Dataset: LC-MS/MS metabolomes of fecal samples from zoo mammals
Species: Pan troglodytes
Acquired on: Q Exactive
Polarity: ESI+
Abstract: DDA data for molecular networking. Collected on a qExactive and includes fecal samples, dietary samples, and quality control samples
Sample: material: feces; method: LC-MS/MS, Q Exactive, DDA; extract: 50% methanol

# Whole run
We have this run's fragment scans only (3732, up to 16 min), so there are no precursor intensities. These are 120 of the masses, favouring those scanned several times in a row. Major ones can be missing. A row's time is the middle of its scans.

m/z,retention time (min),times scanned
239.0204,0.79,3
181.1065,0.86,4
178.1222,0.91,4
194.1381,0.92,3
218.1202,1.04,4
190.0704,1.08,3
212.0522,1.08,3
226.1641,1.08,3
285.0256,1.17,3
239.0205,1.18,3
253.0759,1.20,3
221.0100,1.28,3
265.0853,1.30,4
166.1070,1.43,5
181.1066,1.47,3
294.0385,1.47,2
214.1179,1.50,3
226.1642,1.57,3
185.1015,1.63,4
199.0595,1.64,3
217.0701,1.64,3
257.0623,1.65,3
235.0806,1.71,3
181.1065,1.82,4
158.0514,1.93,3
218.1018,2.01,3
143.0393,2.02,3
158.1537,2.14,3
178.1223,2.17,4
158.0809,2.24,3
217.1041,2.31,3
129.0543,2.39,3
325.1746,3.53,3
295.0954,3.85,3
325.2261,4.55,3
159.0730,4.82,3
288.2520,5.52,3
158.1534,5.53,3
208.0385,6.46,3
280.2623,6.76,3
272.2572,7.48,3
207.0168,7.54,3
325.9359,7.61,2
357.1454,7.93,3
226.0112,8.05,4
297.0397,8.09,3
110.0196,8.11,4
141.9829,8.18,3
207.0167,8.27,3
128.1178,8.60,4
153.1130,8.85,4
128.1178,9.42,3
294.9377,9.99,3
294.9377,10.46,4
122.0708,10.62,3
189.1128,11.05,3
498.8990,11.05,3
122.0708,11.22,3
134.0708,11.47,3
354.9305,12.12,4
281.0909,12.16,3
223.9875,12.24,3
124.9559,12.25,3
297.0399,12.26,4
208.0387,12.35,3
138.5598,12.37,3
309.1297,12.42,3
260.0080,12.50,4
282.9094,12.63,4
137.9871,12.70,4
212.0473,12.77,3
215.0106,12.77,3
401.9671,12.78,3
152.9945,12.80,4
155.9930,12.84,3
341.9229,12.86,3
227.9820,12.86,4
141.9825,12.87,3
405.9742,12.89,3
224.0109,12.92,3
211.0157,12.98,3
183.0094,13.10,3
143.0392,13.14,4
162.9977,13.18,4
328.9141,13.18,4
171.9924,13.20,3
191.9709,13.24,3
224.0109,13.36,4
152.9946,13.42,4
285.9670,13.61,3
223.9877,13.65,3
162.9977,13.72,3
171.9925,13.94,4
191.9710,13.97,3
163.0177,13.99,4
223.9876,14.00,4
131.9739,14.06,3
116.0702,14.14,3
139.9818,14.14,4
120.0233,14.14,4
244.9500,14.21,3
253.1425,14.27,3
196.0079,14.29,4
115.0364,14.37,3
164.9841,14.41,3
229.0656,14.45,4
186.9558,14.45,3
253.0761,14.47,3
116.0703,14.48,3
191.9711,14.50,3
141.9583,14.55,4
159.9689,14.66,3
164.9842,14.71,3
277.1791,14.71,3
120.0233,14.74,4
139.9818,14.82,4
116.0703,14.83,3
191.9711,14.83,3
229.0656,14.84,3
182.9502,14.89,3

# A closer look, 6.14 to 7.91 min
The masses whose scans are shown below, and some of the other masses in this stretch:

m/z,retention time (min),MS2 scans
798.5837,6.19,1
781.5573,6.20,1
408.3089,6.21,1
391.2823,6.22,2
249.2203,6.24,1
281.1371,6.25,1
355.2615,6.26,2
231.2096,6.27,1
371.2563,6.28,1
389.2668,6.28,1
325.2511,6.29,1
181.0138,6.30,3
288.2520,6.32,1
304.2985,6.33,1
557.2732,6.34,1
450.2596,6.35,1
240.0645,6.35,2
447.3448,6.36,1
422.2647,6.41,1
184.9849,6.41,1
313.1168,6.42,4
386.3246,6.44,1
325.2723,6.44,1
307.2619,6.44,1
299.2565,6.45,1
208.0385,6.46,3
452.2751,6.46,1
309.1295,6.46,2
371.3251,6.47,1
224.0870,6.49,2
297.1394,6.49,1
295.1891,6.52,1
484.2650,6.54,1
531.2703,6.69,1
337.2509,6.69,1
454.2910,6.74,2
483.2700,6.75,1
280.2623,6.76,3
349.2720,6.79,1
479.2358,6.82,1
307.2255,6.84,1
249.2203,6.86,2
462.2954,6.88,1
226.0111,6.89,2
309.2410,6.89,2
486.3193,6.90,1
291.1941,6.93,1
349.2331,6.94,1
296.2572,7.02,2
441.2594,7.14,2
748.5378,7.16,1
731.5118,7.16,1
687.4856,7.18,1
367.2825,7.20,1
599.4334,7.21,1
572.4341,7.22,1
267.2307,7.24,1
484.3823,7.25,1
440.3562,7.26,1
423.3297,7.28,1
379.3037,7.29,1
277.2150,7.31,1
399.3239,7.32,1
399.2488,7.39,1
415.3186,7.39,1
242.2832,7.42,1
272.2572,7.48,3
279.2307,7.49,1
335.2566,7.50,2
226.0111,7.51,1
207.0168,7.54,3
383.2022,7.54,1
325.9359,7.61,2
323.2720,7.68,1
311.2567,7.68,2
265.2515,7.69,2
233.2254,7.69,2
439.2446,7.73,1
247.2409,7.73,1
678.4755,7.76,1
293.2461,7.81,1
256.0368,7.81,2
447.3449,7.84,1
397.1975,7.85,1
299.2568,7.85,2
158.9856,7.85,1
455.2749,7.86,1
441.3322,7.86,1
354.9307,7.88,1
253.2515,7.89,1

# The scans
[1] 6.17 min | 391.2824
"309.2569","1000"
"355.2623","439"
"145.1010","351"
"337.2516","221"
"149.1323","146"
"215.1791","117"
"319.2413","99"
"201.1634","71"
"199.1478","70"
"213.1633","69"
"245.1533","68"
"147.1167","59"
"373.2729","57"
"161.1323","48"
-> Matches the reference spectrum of 12-Ketolithocholic acid. Formula C24H38O4, ion [M+H]+, structure CC(CCC(=O)O)C1CCC2C3CCC4CC(O)CCC4(C)C3CC(=O)C12C. Belongs to Lipids and lipid-like molecules > Steroids and steroid derivatives.
Peak formulas, by exact mass:
- 145.1010 C11H13+
- 147.1167 C11H15+
- 149.1323 C11H17+
- 161.1323 C12H17+
- 199.1478 C15H19+
- 201.1634 C15H21+
- 213.1633 C16H21+
- 215.1791 C16H23+
- 245.1533 C16H21O2+
- 309.2569 C23H33+
- 319.2413 C24H31+
- 337.2516 C24H33O+ (loss of 3 H2O)
- 355.2623 C24H35O2+ (loss of 2 H2O)
- 373.2729 C24H37O3+ (loss of H2O)

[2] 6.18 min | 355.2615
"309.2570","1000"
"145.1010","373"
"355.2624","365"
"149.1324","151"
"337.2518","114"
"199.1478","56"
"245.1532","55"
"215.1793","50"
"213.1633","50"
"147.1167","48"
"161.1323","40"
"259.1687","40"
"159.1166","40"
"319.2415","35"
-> Elutes with scan 1, and the two masses fit one molecule, C24H38O4, as [M+H]+ there and [M+H-2H2O]+ here. That would make the ion C24H35O2+.
Peak formulas, by exact mass:
- 145.1010 C11H13+
- 147.1167 C11H15+
- 149.1324 C11H17+
- 161.1323 C12H17+
- 199.1478 C15H19+
- 213.1633 C16H21+
- 215.1793 C16H23+
- 245.1532 C16H21O2+
- 309.2570 C23H33+ (loss of CH2O2)
- 337.2518 C24H33O+ (loss of H2O)
- 355.2624 precursor

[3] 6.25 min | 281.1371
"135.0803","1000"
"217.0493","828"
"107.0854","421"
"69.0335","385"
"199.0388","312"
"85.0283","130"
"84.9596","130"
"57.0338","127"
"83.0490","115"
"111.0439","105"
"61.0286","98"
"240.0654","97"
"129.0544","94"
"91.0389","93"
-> Ion formula C15H21O5+; adduct and structure open. (p = 0.99).
Peak formulas, by exact mass:
- 57.0338 C3H5O+
- 61.0286 C2H5O2+
- 69.0335 C4H5O+
- 83.0490 C5H7O+
- 85.0283 C4H5O2+
- 91.0389 C3H7O3+
- 107.0854 C8H11+
- 111.0439 C6H7O2+
- 129.0544 C6H9O3+
- 135.0803 C9H11O+

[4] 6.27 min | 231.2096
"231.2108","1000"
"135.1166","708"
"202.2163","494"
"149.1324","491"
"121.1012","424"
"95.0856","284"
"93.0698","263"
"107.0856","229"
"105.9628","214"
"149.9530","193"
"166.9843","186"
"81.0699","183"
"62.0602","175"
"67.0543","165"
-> Best ion formula, uncertain: C17H27+. A better scan would help confirm this. (p = 0.76).
Peak formulas, by exact mass:
- 67.0543 C5H7+
- 81.0699 C6H9+
- 93.0698 C7H9+
- 95.0856 C7H11+
- 107.0856 C8H11+
- 121.1012 C9H13+
- 135.1166 C10H15+ (loss of C7H12)
- 149.1324 C11H17+ (loss of C6H10)
- 231.2108 precursor

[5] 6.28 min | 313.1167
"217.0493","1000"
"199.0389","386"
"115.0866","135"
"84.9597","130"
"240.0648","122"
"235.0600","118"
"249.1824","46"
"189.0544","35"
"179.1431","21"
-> Tentative formulas, best first: C17H17N2O4+ 0.84. If right, neutral C17H16N2O4, [M+H]+. If C17H17N2O4+: fragment formulas: 240.0648 C14H10NO3+, 217.0493 C12H9O4+, 199.0389 C12H7O3+, 115.0866 C5H11N2O+.

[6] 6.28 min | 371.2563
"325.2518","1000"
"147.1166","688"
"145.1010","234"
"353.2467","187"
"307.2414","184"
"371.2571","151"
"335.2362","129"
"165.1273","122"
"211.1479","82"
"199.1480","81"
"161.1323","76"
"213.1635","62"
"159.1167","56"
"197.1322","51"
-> Ion formula C24H35O3+; adduct and structure open. (p = 1.00). Likely class: Steroids and steroid derivatives.
Peak formulas, by exact mass:
- 145.1010 C11H13+
- 147.1166 C11H15+
- 159.1167 C12H15+
- 161.1323 C12H17+
- 165.1273 C11H17O+
- 197.1322 C15H17+
- 199.1480 C15H19+
- 211.1479 C16H19+
- 213.1635 C16H21+
- 307.2414 C23H31+ (loss of CH2O2 + H2O)
- 325.2518 C23H33O+ (loss of CH2O2)
- 335.2362 C24H31O+ (loss of 2 H2O)
- 353.2467 C24H33O2+ (loss of H2O)
- 371.2571 precursor

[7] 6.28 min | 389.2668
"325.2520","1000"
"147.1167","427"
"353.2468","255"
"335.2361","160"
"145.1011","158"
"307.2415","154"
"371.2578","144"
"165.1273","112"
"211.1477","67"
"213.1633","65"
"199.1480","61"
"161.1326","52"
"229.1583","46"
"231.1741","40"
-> Ion formula C24H37O4+; adduct and structure open. (p = 1.00). Likely class: Steroids and steroid derivatives.
Peak formulas, by exact mass:
- 145.1011 C11H13+
- 147.1167 C11H15+
- 161.1326 C12H17+
- 165.1273 C11H17O+
- 199.1480 C15H19+
- 211.1477 C16H19+
- 213.1633 C16H21+
- 229.1583 C16H21O+
- 307.2415 C23H31+
- 325.2520 C23H33O+ (loss of CH2O2 + H2O)
- 335.2361 C24H31O+ (loss of 3 H2O)
- 353.2468 C24H33O2+ (loss of 2 H2O)
- 371.2578 C24H35O3+ (loss of H2O)

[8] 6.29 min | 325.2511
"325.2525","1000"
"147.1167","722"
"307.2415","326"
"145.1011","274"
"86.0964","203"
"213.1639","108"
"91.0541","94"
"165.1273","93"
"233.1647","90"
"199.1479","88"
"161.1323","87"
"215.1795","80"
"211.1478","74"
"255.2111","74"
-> Mass differences fit H2O to 307.2415. By mass alone: 165.1273 C11H17O+, 161.1323 C12H17+, 147.1167 C11H15+, 145.1011 C11H13+, 91.0541 C7H7+, 86.0964 C5H12N+. Often a marker: 86.0964 (leucine or isoleucine immonium); isomers are possible.

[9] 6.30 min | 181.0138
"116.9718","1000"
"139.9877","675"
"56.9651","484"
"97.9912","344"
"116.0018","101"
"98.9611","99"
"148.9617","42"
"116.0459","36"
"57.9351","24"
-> Likely inorganic or metal-containing ion. (p = 0.80)

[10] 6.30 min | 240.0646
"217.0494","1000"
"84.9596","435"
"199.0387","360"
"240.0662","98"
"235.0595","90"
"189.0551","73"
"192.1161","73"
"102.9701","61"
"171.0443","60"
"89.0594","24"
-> Probably not a sample metabolite as such: calcium adduct ion, CaC8H14N3O3+. (p = 0.84)

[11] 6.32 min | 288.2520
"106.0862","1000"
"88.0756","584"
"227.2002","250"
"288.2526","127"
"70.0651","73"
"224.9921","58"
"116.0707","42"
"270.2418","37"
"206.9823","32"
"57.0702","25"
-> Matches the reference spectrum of Lauryl diethanolamide. Formula C16H33NO3, ion [M+H]+, structure C(CCC)CCCCCCCC(=O)N(CCO)CCO. Branching and double-bond position are not determined by this spectrum. (Fatty Acyls).
Peak formulas, by exact mass:
- 70.0651 C4H8N+
- 88.0756 C4H10NO+
- 106.0862 C4H12NO2+
- 227.2002 C14H27O2+ (loss of C2H7NO)
- 270.2418 C16H32NO2+ (loss of H2O)
- 288.2526 precursor

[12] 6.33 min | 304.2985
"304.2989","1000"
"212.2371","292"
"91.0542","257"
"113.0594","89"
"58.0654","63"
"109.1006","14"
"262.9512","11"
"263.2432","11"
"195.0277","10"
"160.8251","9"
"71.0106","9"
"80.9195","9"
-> [M]+ of C21H38N: Benzododecinium, CCCCCCCCCCCC[N+](C)(C)Cc1ccccc1, or an isomer much like it. (p = 0.96). Likely class: Benzene and substituted derivatives.
Peak formulas, by exact mass:
- 58.0654 C3H8N+
- 91.0542 C7H7+
- 109.1006 C8H13+
- 212.2371 C14H30N+ (loss of C7H8)
- 304.2989 precursor

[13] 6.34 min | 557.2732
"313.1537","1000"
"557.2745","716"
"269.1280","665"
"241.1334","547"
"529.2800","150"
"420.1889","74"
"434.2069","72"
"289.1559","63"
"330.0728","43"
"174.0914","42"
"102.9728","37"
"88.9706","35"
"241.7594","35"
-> Likely formula C32H36N4O5 ([M+H]+, ion C32H37N4O5+). (p = 0.85). Likely class: Tetrapyrroles and derivatives.
Peak formulas, by exact mass:
- 174.0914 C11H12NO+
- 241.1334 C15H17N2O+
- 269.1280 C16H17N2O2+
- 313.1537 C18H21N2O3+
- 434.2069 C25H28N3O4+
- 529.2800 C31H37N4O4+ (loss of CO)
- 557.2745 precursor

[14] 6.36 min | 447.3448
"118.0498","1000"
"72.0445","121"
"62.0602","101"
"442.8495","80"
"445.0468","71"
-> Ion formula C28H47O4+; adduct and structure open. A better scan would help confirm this. Much of the strong signal is not assigned to this ion.

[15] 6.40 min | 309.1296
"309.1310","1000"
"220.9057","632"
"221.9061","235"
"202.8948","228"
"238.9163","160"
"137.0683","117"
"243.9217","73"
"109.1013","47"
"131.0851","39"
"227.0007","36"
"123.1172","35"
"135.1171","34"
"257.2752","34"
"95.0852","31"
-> By mass alone: 135.1171 C10H15+, 131.0851 C10H11+, 123.1172 C9H15+, 109.1013 C8H13+.

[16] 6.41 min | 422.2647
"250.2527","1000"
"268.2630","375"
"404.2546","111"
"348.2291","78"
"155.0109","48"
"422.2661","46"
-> A weak lead: LPE O-15:2, C20H40NO6P, [M+H]+. (p = 0.58).
Peak formulas, by exact mass:
- 155.0109 C3H8O5P+
- 250.2527 C17H32N+
- 268.2630 C17H34NO+
- 348.2291 C17H35NO4P+ (loss of C3H6O2)
- 404.2546 C20H39NO5P+ (loss of H2O)
- 422.2661 precursor

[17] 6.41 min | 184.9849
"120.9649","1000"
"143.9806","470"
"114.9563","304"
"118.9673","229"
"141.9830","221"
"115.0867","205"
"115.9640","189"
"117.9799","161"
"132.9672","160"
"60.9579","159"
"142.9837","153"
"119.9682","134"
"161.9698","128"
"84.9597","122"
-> Likely inorganic or metal-containing ion. (p = 0.80)

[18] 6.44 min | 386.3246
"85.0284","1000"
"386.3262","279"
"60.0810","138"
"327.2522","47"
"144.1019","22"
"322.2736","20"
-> acylcarnitine; CAR 15:0; C22H43NO4; [M+H]+.
Peak formulas, by exact mass:
- 60.0810 C3H10N+
- 85.0284 C4H5O2+
- 327.2522 C19H35O4+ (loss of C3H9N)
- 386.3262 precursor

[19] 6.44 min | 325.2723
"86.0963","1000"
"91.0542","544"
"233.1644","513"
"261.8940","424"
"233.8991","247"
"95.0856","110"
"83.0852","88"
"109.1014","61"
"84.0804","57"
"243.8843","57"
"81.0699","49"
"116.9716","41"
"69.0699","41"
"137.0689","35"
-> By mass alone: 109.1014 C8H13+, 95.0856 C7H11+, 91.0542 C7H7+, 86.0963 C5H12N+, 84.0804 C5H10N+, 83.0852 C6H11+. Often a marker: 91.0542 (benzyl or tropylium), 86.0963 (leucine or isoleucine immonium); isomers are possible.

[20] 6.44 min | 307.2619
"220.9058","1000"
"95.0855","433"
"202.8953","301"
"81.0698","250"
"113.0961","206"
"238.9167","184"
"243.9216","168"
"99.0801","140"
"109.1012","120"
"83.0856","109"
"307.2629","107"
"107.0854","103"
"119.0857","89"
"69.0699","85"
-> Ion formula C20H35O2+; adduct and structure open. Much of the strong signal is not assigned to this ion.

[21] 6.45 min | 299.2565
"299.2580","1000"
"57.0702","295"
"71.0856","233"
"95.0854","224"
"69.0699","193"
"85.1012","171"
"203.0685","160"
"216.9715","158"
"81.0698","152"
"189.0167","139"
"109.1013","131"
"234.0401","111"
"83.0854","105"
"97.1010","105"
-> Probably MG 15:0, C18H36O4, as [M+H-H2O]+. (p = 0.77).
Peak formulas, by exact mass:
- 57.0702 C4H9+
- 69.0699 C5H9+
- 71.0856 C5H11+
- 81.0698 C6H9+
- 83.0854 C6H11+
- 85.1012 C6H13+
- 95.0854 C7H11+
- 97.1010 C7H13+
- 109.1013 C8H13+
- 299.2580 precursor

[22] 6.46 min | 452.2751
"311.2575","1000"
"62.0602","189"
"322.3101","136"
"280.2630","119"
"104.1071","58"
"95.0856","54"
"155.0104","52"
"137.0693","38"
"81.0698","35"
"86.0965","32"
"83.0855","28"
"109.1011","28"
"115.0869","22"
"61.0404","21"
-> lysophosphatidylethanolamine; LPE 16:1; C21H42NO7P; [M+H]+.
Peak formulas, by exact mass:
- 62.0602 C2H8NO+
- 95.0856 C7H11+
- 155.0104 C3H8O5P+
- 280.2630 C18H34NO+
- 311.2575 C19H35O3+

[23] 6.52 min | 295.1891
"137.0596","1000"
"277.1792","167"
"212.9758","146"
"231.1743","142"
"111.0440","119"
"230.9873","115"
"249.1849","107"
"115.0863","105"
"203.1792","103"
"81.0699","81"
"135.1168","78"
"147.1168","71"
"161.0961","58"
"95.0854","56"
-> Ion formula C17H27O4+; adduct and structure open. (p = 0.99).
Peak formulas, by exact mass:
- 81.0699 C6H9+
- 95.0854 C7H11+
- 111.0440 C6H7O2+
- 135.1168 C10H15+
- 137.0596 C8H9O2+
- 147.1168 C11H15+
- 161.0961 C11H13O+
- 203.1792 C15H23+ (loss of C2H4O4)
- 231.1743 C16H23O+ (loss of CH2O2 + H2O)
- 249.1849 C16H25O2+ (loss of CH2O2)
- 277.1792 C17H25O3+ (loss of H2O)

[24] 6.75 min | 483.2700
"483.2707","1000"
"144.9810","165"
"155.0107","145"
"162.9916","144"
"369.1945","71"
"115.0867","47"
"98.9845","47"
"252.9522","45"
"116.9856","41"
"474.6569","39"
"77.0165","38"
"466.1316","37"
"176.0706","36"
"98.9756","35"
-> Best ion formula, uncertain: C27H40NaO6+. This ion alone may not settle the call.

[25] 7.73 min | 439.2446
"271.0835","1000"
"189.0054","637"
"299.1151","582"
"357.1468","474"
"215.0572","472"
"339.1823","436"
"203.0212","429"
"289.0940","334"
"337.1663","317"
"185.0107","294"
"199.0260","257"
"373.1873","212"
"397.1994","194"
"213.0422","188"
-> Best ion formula, uncertain: C25H36NaO5+. This ion alone may not settle the call. Much of the strong signal is not assigned to this ion.

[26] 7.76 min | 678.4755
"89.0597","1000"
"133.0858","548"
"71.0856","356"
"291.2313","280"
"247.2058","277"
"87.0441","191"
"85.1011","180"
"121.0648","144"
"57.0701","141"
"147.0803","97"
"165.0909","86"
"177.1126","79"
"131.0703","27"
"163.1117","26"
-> Likely formula C35H64O11 ([M+NH4]+, ion C35H68NO11+). (p = 0.99). Likely class: Phenol ethers.
Ranked candidates for C35H64O11 [M+NH4]+:
- 29% CCCCCCCCCc1ccc(OCCOCCOCCOCCOCCOCCOCCOCCOCCOCCO)cc1
- 14% CCCCCCC(C)(C)c1ccc(OCCOCCOCCOCCOCCOCCOCCOCCOCCOCCO)cc1
- 6% CC(C)C(C)CC(C)(C)c1ccc(OCCOCCOCCOCCOCCOCCOCCOCCOCCOCCO)cc1
- 3% CC(C)CCCCCCc1ccc(OCCOCCOCCOCCOCCOCCOCCOCCOCCOCCO)cc1
- 48% none of these
Peak formulas, by exact mass:
- 57.0701 C4H9+
- 71.0856 C5H11+
- 85.1011 C6H13+
- 87.0441 C4H7O2+
- 89.0597 C4H9O2+
- 121.0648 C8H9O+
- 133.0858 C6H13O3+
- 147.0803 C10H11O+
- 165.0909 C10H13O2+
- 177.1126 C8H17O4+
- 247.2058 C17H27O+
- 291.2313 C19H31O2+

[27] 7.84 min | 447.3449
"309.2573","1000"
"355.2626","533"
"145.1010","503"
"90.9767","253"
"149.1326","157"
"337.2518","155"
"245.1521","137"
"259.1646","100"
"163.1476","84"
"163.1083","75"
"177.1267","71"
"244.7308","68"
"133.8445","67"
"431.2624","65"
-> Ion formula C28H47O4+; adduct and structure open. A better scan would help confirm this. Much of the strong signal is not assigned to this ion.

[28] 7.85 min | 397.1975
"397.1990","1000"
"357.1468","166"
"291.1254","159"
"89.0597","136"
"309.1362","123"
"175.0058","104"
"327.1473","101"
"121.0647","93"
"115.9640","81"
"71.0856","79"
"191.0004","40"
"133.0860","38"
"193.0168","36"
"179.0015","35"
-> Best ion formula, uncertain: C22H30NaO5+. A better scan would help confirm this.

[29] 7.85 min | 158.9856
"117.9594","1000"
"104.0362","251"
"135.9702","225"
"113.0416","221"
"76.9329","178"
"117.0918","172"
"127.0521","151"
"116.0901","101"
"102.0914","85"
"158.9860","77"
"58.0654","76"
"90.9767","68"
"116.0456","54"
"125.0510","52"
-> No annotation.

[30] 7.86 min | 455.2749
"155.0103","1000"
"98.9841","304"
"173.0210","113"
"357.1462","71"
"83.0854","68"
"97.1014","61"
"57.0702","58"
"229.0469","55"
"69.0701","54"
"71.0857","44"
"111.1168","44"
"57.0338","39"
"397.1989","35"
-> A weak lead: LPG O-15:1, C21H43O8P, [M+H]+. (p = 0.50).
Peak formulas, by exact mass:
- 57.0702 C4H9+
- 69.0701 C5H9+
- 71.0857 C5H11+
- 83.0854 C6H11+
- 97.1014 C7H13+
- 98.9841 H4O4P+
- 111.1168 C8H15+
- 155.0103 C3H8O5P+
- 173.0210 C3H10O6P+
- 229.0469 C6H14O7P+

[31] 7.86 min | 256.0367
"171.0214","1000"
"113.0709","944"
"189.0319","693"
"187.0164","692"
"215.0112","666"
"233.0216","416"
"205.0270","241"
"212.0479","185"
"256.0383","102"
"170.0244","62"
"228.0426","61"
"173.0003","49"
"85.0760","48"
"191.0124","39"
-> Mass differences fit CO2 to 212.0479. By mass alone: 113.0709 C5H9N2O+.

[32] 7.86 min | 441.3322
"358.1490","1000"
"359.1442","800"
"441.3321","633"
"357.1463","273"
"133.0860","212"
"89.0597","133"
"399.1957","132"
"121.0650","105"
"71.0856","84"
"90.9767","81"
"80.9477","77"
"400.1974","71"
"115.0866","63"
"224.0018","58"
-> Ion formula C27H46NaO3+; adduct and structure open. This ion alone may not settle the call. Much of the strong signal is not assigned to this ion.

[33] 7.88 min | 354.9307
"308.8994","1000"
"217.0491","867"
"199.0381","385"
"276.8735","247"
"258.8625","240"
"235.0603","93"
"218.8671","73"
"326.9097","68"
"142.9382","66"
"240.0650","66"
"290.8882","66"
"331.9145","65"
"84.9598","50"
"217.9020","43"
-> Likely inorganic or metal-containing ion. A better scan would help confirm this. (p = 0.78)

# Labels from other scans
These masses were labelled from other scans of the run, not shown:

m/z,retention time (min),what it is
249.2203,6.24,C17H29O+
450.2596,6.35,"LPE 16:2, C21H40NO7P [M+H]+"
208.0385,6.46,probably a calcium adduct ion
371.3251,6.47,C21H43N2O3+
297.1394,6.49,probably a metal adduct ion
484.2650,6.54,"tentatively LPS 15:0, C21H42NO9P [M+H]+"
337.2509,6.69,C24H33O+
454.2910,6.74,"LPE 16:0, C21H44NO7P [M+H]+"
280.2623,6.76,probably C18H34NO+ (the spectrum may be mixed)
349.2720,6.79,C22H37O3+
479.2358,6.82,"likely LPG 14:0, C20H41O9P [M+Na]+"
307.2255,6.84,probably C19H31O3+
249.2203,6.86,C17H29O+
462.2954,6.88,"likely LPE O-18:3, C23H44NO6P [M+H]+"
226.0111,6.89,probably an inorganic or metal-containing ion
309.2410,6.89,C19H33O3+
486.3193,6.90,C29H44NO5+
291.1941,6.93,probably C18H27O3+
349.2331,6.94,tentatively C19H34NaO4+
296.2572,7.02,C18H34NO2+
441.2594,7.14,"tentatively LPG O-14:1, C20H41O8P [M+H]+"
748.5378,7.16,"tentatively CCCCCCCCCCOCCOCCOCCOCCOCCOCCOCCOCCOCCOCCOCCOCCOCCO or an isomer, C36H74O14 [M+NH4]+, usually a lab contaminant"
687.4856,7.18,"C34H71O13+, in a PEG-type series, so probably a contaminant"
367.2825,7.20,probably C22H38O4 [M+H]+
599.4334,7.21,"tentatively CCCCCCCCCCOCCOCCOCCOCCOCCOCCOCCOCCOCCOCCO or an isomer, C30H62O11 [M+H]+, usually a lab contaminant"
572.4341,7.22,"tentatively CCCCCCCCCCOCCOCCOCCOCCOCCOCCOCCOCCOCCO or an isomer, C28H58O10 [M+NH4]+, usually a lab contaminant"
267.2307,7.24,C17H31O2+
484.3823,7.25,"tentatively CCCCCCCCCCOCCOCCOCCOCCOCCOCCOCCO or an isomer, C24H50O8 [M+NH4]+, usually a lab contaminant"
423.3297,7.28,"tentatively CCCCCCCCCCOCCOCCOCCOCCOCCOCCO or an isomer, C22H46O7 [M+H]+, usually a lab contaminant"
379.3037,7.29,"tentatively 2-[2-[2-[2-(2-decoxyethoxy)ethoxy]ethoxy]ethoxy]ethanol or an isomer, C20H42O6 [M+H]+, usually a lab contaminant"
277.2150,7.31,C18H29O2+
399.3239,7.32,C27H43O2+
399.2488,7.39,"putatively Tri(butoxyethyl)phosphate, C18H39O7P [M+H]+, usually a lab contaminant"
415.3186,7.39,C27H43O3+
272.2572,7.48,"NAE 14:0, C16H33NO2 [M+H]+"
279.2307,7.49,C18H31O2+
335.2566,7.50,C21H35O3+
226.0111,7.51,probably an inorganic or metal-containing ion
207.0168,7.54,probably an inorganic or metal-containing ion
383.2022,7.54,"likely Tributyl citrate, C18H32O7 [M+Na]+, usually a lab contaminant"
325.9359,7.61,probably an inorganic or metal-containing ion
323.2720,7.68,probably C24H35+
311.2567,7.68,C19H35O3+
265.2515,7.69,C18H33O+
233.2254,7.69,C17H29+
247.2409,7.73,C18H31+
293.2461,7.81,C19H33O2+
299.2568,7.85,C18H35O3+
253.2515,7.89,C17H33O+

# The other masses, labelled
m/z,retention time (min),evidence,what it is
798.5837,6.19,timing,probably [2M+NH4]+ of the molecule that gives 391.2823 (putatively 12-Ketolithocholic acid)
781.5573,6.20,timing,probably [2M+H]+ of the molecule that gives 391.2823 (putatively 12-Ketolithocholic acid)
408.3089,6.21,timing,probably [M+NH4]+ of the molecule that gives 391.2823 (putatively 12-Ketolithocholic acid)
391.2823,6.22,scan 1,"putatively 12-Ketolithocholic acid, C24H38O4 [M+H]+"
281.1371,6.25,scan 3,C15H21O5+
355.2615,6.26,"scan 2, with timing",probably [M+H-2H2O]+ of the molecule that gives 391.2823 (putatively 12-Ketolithocholic acid)
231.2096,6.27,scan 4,tentatively C17H27+
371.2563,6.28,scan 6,C24H35O3+
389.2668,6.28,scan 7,C24H37O4+
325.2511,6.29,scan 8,unknown
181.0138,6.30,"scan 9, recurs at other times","probably an inorganic or metal-containing ion (perhaps background, or a peak's tail)"
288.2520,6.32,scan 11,"putatively Lauryl diethanolamide or an isomer, C16H33NO3 [M+H]+, usually a lab contaminant"
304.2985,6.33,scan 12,"Benzododecinium or an isomer, C21H38N [M]+, usually a lab contaminant"
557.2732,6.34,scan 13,probably C32H36N4O5 [M+H]+
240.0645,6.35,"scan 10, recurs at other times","probably a calcium adduct ion (perhaps background, or a peak's tail)"
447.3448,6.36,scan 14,probably C28H47O4+ (the spectrum may be mixed)
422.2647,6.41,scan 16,"tentatively LPE O-15:2, C20H40NO6P [M+H]+"
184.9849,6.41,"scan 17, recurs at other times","probably an inorganic or metal-containing ion (perhaps background, or a peak's tail)"
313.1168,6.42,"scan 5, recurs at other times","unknown (perhaps background, or a peak's tail)"
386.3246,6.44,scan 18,"CAR 15:0, C22H43NO4 [M+H]+"
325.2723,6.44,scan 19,unknown
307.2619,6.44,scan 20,probably C20H35O2+ (the spectrum may be mixed)
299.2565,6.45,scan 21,"likely MG 15:0, C18H36O4 [M+H-H2O]+"
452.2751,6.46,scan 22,"LPE 16:1, C21H42NO7P [M+H]+"
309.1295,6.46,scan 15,unknown
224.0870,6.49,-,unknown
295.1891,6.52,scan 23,C17H27O4+
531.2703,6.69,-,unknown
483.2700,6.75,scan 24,tentatively C27H40NaO6+
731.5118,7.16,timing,"probably [M+H]+ of the molecule that gives 748.5378 (C36H74O14), usually a lab contaminant"
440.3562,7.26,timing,"probably [M+NH4]+ of the molecule that gives 423.3297 (tentatively CCCCCCCCCCOCCOCCOCCOCCOCCOCCO or an isomer), usually a lab contaminant"
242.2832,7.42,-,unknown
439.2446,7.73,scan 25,tentatively C25H36NaO5+ (the spectrum may be mixed)
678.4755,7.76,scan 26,probably C35H64O11 [M+NH4]+
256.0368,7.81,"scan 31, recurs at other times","unknown (perhaps background, or a peak's tail)"
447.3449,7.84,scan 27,probably C28H47O4+ (the spectrum may be mixed)
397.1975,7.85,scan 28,tentatively C22H30NaO5+
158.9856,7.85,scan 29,unknown
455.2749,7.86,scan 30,"tentatively LPG O-15:1, C21H43O8P [M+H]+"
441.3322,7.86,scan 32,probably C27H46NaO3+ (the spectrum may be mixed)
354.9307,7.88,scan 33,probably an inorganic or metal-containing ion

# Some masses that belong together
- At 6.22 min, 5 masses probably come from one molecule, putatively 12-Ketolithocholic acid (C24H38O4): 391.2823 [M+H]+, 408.3089 [M+NH4]+, 355.2615 [M+H-2H2O]+, 781.5573 [2M+H]+ and 798.5837 [2M+NH4]+.
- At 7.16 min, 2 masses probably come from one molecule, tentatively CCCCCCCCCCOCCOCCOCCOCCOCCOCCOCCOCCOCCOCCOCCOCCOCCO or an isomer (C36H74O14), usually a lab contaminant: 748.5378 [M+NH4]+ and 731.5118 [M+H]+.
- At 7.28 min, 2 masses probably come from one molecule, tentatively CCCCCCCCCCOCCOCCOCCOCCOCCOCCO or an isomer (C22H46O7), usually a lab contaminant: 423.3297 [M+H]+ and 440.3562 [M+NH4]+.